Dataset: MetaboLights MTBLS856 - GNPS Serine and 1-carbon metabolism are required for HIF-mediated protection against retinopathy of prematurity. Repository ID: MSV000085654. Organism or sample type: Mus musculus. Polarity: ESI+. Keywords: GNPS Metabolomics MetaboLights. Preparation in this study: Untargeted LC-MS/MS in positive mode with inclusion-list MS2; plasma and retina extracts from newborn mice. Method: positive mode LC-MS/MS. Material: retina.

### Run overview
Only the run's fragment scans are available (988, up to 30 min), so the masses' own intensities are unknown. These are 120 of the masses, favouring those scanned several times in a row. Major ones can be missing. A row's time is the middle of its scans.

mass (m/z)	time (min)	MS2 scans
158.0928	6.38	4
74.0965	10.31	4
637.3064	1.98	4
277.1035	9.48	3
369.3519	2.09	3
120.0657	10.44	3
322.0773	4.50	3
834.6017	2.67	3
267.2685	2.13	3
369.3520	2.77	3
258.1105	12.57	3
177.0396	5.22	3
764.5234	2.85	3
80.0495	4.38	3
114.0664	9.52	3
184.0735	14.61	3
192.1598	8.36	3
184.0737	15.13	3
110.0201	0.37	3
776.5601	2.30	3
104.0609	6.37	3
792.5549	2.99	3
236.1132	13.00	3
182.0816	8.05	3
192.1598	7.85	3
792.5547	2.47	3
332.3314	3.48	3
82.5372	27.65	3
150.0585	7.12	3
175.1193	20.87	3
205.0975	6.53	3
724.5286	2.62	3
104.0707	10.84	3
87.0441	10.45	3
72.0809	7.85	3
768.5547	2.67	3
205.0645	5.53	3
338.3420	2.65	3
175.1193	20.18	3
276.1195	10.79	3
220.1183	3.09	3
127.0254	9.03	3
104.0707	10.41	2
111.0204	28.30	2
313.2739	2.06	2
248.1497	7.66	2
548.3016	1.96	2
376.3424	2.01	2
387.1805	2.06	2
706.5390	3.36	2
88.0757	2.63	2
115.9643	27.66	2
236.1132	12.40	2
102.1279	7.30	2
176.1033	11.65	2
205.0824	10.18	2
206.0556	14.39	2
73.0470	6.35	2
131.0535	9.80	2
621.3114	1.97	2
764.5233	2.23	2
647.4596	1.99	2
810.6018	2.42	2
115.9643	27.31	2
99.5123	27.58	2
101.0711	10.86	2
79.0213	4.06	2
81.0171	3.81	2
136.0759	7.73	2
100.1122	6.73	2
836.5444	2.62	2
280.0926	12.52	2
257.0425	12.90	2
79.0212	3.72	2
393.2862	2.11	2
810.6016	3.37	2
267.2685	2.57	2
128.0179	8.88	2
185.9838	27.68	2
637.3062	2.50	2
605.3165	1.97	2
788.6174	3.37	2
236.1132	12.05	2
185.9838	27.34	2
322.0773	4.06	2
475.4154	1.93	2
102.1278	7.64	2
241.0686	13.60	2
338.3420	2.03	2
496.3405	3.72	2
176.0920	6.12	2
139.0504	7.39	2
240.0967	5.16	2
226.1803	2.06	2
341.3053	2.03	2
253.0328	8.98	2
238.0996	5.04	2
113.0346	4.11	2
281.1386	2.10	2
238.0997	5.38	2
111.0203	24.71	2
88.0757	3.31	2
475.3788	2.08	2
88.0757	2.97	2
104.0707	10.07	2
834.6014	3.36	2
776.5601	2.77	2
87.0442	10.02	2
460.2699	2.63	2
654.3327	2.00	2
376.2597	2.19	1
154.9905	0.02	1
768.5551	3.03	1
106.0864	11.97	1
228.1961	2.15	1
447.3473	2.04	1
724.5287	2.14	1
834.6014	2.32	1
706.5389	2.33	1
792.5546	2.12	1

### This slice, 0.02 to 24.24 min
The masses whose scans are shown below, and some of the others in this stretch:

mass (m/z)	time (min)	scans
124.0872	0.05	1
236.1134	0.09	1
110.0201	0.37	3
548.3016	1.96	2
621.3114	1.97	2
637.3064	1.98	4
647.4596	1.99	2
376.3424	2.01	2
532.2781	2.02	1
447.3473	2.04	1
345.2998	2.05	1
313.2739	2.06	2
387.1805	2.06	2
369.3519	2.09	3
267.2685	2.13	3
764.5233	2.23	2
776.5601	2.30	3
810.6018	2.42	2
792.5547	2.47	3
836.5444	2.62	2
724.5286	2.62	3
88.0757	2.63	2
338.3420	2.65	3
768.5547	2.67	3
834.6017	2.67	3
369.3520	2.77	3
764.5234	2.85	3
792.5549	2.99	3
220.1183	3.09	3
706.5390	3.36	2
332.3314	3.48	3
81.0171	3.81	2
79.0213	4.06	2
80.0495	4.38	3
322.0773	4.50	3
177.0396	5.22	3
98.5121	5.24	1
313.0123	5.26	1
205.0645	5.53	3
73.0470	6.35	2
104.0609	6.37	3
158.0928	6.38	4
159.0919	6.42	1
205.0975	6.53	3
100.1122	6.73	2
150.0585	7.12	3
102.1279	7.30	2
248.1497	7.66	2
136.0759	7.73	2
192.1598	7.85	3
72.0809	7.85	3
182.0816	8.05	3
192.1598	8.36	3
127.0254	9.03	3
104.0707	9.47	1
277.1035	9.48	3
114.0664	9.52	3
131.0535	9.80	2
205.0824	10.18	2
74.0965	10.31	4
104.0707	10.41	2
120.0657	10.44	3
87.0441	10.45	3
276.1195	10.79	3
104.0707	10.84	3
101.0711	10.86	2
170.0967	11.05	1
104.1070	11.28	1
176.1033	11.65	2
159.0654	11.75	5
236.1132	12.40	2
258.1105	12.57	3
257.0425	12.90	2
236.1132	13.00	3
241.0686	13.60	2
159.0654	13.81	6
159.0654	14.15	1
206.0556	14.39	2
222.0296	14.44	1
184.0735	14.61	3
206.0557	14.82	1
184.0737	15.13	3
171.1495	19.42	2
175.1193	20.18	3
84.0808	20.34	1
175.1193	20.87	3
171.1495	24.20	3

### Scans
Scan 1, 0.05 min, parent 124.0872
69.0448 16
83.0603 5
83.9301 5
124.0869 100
Fragment formulas: 83.0603 C4H7N2+, 69.0448 C3H5N2+. Ion formula C6H10N3+; adduct and structure open. Estimated probability 0.99.

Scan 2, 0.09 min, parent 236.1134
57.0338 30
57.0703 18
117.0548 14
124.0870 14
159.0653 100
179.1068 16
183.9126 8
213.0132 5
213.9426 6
Assigned product ions: 159.0653 C7H11O4+, 57.0703 C4H9+, 57.0338 C3H5O+. Likely formula C9H14O6 ([M+NH4]+, ion C9H18NO6+). Estimated probability 1.00.

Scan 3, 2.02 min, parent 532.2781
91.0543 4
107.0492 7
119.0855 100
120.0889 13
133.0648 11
Fragments with one fitting formula: 119.0855 C9H11+, 107.0492 C7H7O+. No formula scored well. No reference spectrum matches.

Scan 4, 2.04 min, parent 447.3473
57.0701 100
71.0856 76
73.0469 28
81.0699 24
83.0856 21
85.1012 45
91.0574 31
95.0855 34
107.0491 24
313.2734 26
Fragment formulas: 95.0855 C7H11+, 85.1012 C6H13+, 71.0856 C5H11+, 57.0701 C4H9+. Likely formula C28H46O4 ([M+H]+, ion C28H47O4+). Estimated probability 0.81.

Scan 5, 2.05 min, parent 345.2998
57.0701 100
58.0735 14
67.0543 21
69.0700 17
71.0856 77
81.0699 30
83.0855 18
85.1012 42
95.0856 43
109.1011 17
Assigned ions: 95.0856 C7H11+, 85.1012 C6H13+, 71.0856 C5H11+, 57.0701 C4H9+. Tentatively the lipid MG 17:0 (C20H40O4, [M+H]+). Estimated probability 0.70.

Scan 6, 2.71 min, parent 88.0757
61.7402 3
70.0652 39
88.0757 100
Mass differences fit H2O to 70.0652. Likely formula C4H9NO ([M+H]+, ion C4H10NO+). This scan alone may not settle the call. Estimated probability 0.90.
Structure candidates for C4H9NO [M+H]+, most likely first:
24% 2-(1-Aziridinyl)ethanol, OCCN1CC1
4% (1-methylaziridin-2-yl)methanol, CN1CC1CO
3% 3-aminobut-3-en-2-ol, C=C(N)C(C)O
69% something else

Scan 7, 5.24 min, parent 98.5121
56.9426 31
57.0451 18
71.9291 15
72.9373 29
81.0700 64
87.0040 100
No formula scored well. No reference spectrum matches.

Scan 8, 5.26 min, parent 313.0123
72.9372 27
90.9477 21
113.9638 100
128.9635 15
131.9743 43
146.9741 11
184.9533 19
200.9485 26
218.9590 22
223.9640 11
Reads as inorganic or metal-containing ion. Estimated probability 0.80.

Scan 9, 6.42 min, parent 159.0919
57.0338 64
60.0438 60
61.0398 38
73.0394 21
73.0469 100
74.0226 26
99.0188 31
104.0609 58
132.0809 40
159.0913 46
Mass differences fit HCN to 132.0809. Ion formula probably C10H11N2+. The call may need more than this one scan. Some main peaks are unassigned, so the spectrum may be mixed.

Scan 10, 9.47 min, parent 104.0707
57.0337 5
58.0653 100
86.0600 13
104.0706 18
Mass differences fit H2O to 86.0600, CH2O2 to 58.0653. Fragment formulas: 86.0600 C4H8NO+, 58.0653 C3H8N+, 57.0337 C3H5O+. [M+H]+ of C4H9NO2, probably 3-aminoisobutanoic acid, CC(CN)C(=O)O. Estimated probability 0.70.
Structure candidates for C4H9NO2 [M+H]+, most likely first:
70% 3-aminoisobutanoic acid, CC(CN)C(=O)O
30% something else

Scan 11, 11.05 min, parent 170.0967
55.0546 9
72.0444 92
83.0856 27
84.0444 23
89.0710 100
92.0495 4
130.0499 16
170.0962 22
Assigned product ions: 92.0495 C6H6N+, 55.0546 C4H7+. Ion formula C12H12N+; adduct and structure open. Some main peaks are unassigned, so the spectrum may be mixed.

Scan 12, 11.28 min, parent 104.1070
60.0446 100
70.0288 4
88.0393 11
Ion formula probably C5H14NO+. Estimated probability 0.82.
Structure candidates for C5H14NO [M]+, most likely first:
24% Choline, C[N+](C)(C)CCO
76% something else

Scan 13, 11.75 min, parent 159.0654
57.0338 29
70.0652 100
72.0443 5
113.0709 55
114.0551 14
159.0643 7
Fragments with one fitting formula: 114.0551 C5H8NO2+, 113.0709 C5H9N2O+, 57.0338 C3H5O+. No formula scored well. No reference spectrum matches.

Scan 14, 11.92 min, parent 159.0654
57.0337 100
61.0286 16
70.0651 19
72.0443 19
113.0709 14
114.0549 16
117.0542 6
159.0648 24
Fragments with one fitting formula: 117.0542 C5H9O3+, 114.0549 C5H8NO2+, 113.0709 C5H9N2O+, 61.0286 C2H5O2+, 57.0337 C3H5O+. No formula scored well. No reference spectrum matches.

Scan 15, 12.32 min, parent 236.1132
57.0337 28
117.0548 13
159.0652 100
Peaks explained: 159.0652 C7H11O4+, 57.0337 C3H5O+. [M+NH4]+ of C9H14O6, probably triacetin, CC(=O)OCC(COC(C)=O)OC(C)=O. Estimated probability 0.79.
Structure candidates for C9H14O6 [M+NH4]+, most likely first:
79% triacetin, CC(=O)OCC(COC(C)=O)OC(C)=O
21% something else

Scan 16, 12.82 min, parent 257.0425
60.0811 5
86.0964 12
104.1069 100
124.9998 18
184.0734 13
Mass differences fit C5H8O4 to 124.9998. No formula scored well. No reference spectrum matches.

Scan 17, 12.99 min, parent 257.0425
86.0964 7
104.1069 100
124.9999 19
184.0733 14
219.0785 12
Mass differences fit C5H8O4 to 124.9999. Ion formula C9H14KO6+; adduct and structure open. This ion alone may not settle the call. Some main peaks are unassigned, so the spectrum may be mixed.

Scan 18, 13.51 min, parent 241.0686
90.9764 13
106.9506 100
Ion formula C9H14NaO6+; adduct and structure open. This ion alone may not settle the call. Some main peaks are unassigned, so the spectrum may be mixed.

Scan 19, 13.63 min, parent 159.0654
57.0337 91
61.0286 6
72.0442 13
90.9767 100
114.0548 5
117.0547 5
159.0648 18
Ion formula C7H11O4+; adduct and structure open. This scan alone may not settle the call.

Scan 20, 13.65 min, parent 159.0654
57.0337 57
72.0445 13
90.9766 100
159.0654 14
Ion formula C7H11O4+; adduct and structure open. This scan alone may not settle the call. Some main peaks are unassigned, so the spectrum may be mixed.

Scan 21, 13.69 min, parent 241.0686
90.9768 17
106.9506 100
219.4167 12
Ion formula probably C9H14NaO6+. This ion alone may not settle the call. Some main peaks are unassigned, so the spectrum may be mixed.

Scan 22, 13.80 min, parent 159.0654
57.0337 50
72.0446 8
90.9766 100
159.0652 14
Ion formula C7H11O4+; adduct and structure open. This scan alone may not settle the call. Some main peaks are unassigned, so the spectrum may be mixed.

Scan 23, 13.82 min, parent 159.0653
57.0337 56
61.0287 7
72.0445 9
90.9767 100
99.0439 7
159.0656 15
Ion formula C7H11O4+; adduct and structure open. This scan alone may not settle the call. Some main peaks are unassigned, so the spectrum may be mixed.

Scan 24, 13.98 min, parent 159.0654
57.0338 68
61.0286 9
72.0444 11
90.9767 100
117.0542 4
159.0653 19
Ion formula C7H11O4+; adduct and structure open. This scan alone may not settle the call. Some main peaks are unassigned, so the spectrum may be mixed.

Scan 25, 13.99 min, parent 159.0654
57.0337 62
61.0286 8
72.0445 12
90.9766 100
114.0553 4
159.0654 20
Ion formula C7H11O4+; adduct and structure open. This scan alone may not settle the call. Some main peaks are unassigned, so the spectrum may be mixed.

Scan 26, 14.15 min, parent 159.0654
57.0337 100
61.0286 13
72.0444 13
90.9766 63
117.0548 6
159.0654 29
Likely formula C7H10O4 ([M+H]+, ion C7H11O4+). This scan alone may not settle the call. Estimated probability 0.81.

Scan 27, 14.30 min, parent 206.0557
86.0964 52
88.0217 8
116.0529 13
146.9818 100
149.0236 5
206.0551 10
Mass differences fit C3H9N to 146.9818. Assigned product ions: 146.9818 C2H5NaO4P+, 86.0964 C5H12N+. [M+Na]+ of C5H14NO4P, probably Phosphocholine, C[N+](C)(C)CCOP(=O)([O-])O. Estimated probability 0.78.
Structure candidates for C5H14NO4P [M+Na]+, most likely first:
78% Phosphocholine, C[N+](C)(C)CCOP(=O)([O-])O
22% something else

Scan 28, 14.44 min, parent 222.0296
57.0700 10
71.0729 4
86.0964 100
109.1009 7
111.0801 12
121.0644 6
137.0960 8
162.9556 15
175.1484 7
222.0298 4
Appears at about the same time as scan 27, and together they fit one molecule, C5H14NO4P, as [M+Na]+ there and [M+K]+ here. Mass differences fit C3H9N to 162.9556. Fragments: 162.9556 C2H5KO4P+, 86.0964 C5H12N+, 57.0700 C4H9+. [M+K]+ of C5H14NO4P, probably Phosphocholine, C[N+](C)(C)CCOP(=O)([O-])O. Estimated probability 0.84.
Structure candidates for C5H14NO4P [M+K]+, most likely first:
84% Phosphocholine, C[N+](C)(C)CCOP(=O)([O-])O
16% something else

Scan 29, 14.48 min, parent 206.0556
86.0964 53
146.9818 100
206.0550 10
Mass differences fit C3H9N to 146.9818. Fragment formulas: 146.9818 C2H5NaO4P+, 86.0964 C5H12N+. [M+Na]+ of C5H14NO4P, probably Phosphocholine, C[N+](C)(C)CCOP(=O)([O-])O. Estimated probability 0.89.
Structure candidates for C5H14NO4P [M+Na]+, most likely first:
89% Phosphocholine, C[N+](C)(C)CCOP(=O)([O-])O
11% something else

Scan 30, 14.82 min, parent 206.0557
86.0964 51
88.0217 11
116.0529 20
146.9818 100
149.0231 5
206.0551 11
Mass differences fit C3H9N to 146.9818. Assigned ions: 146.9818 C2H5NaO4P+, 86.0964 C5H12N+. [M+Na]+ of C5H14NO4P, probably Phosphocholine, C[N+](C)(C)CCOP(=O)([O-])O. Estimated probability 0.78.
Structure candidates for C5H14NO4P [M+Na]+, most likely first:
78% Phosphocholine, C[N+](C)(C)CCOP(=O)([O-])O
22% something else

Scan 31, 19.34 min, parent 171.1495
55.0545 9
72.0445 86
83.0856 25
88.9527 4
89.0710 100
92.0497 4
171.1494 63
Fragment formulas: 89.0710 C3H9N2O+, 83.0856 C6H11+, 72.0445 C3H6NO+. Likely formula C9H18N2O ([M+H]+, ion C9H19N2O+). Estimated probability 0.90.
Structure candidates for C9H18N2O [M+H]+, most likely first:
28% 3-Cyclohexyl-1,1-dimethylurea, CN(C)C(=O)NC1CCCCC1
72% something else

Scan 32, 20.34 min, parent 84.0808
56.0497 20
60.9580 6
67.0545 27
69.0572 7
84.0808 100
Mass differences fit NH3 to 67.0545, C2H4 to 56.0497. Ion formula C5H10N+; adduct and structure open. This scan alone may not settle the call. Estimated probability 0.97.

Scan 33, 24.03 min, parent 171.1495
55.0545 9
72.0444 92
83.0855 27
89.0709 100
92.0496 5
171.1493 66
Assigned ions: 89.0709 C3H9N2O+, 83.0855 C6H11+, 72.0444 C3H6NO+, 55.0545 C4H7+. Likely formula C9H18N2O ([M+H]+, ion C9H19N2O+). Estimated probability 0.90.
Structure candidates for C9H18N2O [M+H]+, most likely first:
28% 3-Cyclohexyl-1,1-dimethylurea, CN(C)C(=O)NC1CCCCC1
72% something else

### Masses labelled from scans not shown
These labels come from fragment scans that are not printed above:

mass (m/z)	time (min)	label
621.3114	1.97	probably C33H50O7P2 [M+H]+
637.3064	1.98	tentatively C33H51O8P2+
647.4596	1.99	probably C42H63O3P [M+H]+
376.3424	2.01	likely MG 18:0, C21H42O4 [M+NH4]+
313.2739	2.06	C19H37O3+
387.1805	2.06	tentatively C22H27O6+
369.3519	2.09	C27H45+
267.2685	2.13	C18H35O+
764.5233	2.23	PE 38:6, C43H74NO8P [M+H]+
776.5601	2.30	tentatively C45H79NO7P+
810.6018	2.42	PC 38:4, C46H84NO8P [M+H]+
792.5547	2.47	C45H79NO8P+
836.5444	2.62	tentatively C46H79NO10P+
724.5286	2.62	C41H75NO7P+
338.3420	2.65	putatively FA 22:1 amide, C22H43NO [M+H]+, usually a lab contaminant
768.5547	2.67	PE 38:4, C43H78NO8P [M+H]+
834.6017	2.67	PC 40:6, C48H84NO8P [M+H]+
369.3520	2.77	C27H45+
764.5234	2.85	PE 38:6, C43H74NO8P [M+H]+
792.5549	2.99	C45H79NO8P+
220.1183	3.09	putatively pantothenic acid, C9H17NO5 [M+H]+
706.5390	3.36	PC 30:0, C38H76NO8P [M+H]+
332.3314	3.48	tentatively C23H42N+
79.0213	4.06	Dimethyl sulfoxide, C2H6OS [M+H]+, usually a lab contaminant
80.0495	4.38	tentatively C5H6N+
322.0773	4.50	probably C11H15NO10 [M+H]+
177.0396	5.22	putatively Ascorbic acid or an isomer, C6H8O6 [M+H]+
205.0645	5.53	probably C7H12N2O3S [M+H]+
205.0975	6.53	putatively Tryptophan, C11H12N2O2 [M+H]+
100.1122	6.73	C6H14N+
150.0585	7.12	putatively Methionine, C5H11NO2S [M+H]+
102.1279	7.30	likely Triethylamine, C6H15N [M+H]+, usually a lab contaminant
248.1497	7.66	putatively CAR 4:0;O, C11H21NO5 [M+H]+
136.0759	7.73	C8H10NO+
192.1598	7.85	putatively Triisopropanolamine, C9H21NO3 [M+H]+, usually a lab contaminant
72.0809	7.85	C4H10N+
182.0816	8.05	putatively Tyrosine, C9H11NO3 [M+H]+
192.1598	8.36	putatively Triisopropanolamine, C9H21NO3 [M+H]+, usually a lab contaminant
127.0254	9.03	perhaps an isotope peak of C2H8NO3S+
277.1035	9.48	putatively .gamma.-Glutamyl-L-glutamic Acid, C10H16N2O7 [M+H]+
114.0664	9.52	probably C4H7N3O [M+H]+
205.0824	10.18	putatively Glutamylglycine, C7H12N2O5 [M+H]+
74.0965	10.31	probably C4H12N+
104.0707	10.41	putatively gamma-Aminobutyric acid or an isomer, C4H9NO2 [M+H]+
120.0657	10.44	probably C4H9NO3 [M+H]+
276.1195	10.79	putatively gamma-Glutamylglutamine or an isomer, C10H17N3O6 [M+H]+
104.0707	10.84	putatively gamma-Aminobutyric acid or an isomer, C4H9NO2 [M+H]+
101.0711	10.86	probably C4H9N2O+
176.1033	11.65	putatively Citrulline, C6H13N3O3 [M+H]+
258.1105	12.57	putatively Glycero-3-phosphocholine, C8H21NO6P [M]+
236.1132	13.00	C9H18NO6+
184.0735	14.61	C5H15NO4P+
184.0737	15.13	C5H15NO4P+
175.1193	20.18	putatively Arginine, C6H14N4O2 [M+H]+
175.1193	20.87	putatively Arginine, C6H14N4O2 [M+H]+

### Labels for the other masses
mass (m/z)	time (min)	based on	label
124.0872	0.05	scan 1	C6H10N3+
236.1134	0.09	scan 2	probably C9H14O6 [M+NH4]+
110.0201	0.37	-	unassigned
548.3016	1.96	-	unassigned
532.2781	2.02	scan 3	unassigned
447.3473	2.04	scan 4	probably C28H46O4 [M+H]+
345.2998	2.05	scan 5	tentatively MG 17:0, C20H40O4 [M+H]+
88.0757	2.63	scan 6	probably C4H9NO [M+H]+
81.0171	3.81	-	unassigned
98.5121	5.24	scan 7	unassigned
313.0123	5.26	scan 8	probably an inorganic or metal-containing ion
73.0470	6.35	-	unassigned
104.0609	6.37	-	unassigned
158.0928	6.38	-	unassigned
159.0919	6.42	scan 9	tentatively C10H11N2+ (the spectrum may be mixed)
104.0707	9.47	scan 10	likely 3-aminoisobutanoic acid, C4H9NO2 [M+H]+
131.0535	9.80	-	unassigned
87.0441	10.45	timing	probably [M+H-NH3]+ of the molecule that gives 104.0707 (putatively gamma-Aminobutyric acid or an isomer)
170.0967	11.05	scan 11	probably C12H12N+ (the spectrum may be mixed)
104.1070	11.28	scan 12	tentatively C5H14NO+
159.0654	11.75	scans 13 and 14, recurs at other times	unassigned (perhaps background, or a peak's tail)
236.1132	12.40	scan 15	likely triacetin, C9H14O6 [M+NH4]+
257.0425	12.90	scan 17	probably C9H14KO6+ (the spectrum may be mixed)
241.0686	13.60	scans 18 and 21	probably C9H14NaO6+ (the spectrum may be mixed)
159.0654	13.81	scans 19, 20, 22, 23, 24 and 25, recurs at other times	probably C7H11O4+ (perhaps background, or a peak's tail)
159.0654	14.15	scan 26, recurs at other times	probably C7H10O4 [M+H]+ (perhaps background, or a peak's tail)
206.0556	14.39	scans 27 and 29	likely Phosphocholine, C5H14NO4P [M+Na]+
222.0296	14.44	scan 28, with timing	probably [M+K]+ of the molecule that gives 206.0556 (likely Phosphocholine)
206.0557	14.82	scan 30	likely Phosphocholine, C5H14NO4P [M+Na]+
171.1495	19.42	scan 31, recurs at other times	probably C9H18N2O [M+H]+ (perhaps background, or a peak's tail)
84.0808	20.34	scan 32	probably C5H10N+
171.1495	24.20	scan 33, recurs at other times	probably C9H18N2O [M+H]+ (perhaps background, or a peak's tail)

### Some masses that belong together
- At 10.41 min, 2 masses probably come from one molecule, putatively gamma-Aminobutyric acid or an isomer (C4H9NO2): 104.0707 [M+H]+ and 87.0441 [M+H-NH3]+.
- At 14.39 min, 2 masses probably come from one molecule, likely Phosphocholine (C5H14NO4P): 206.0556 [M+Na]+ and 222.0296 [M+K]+.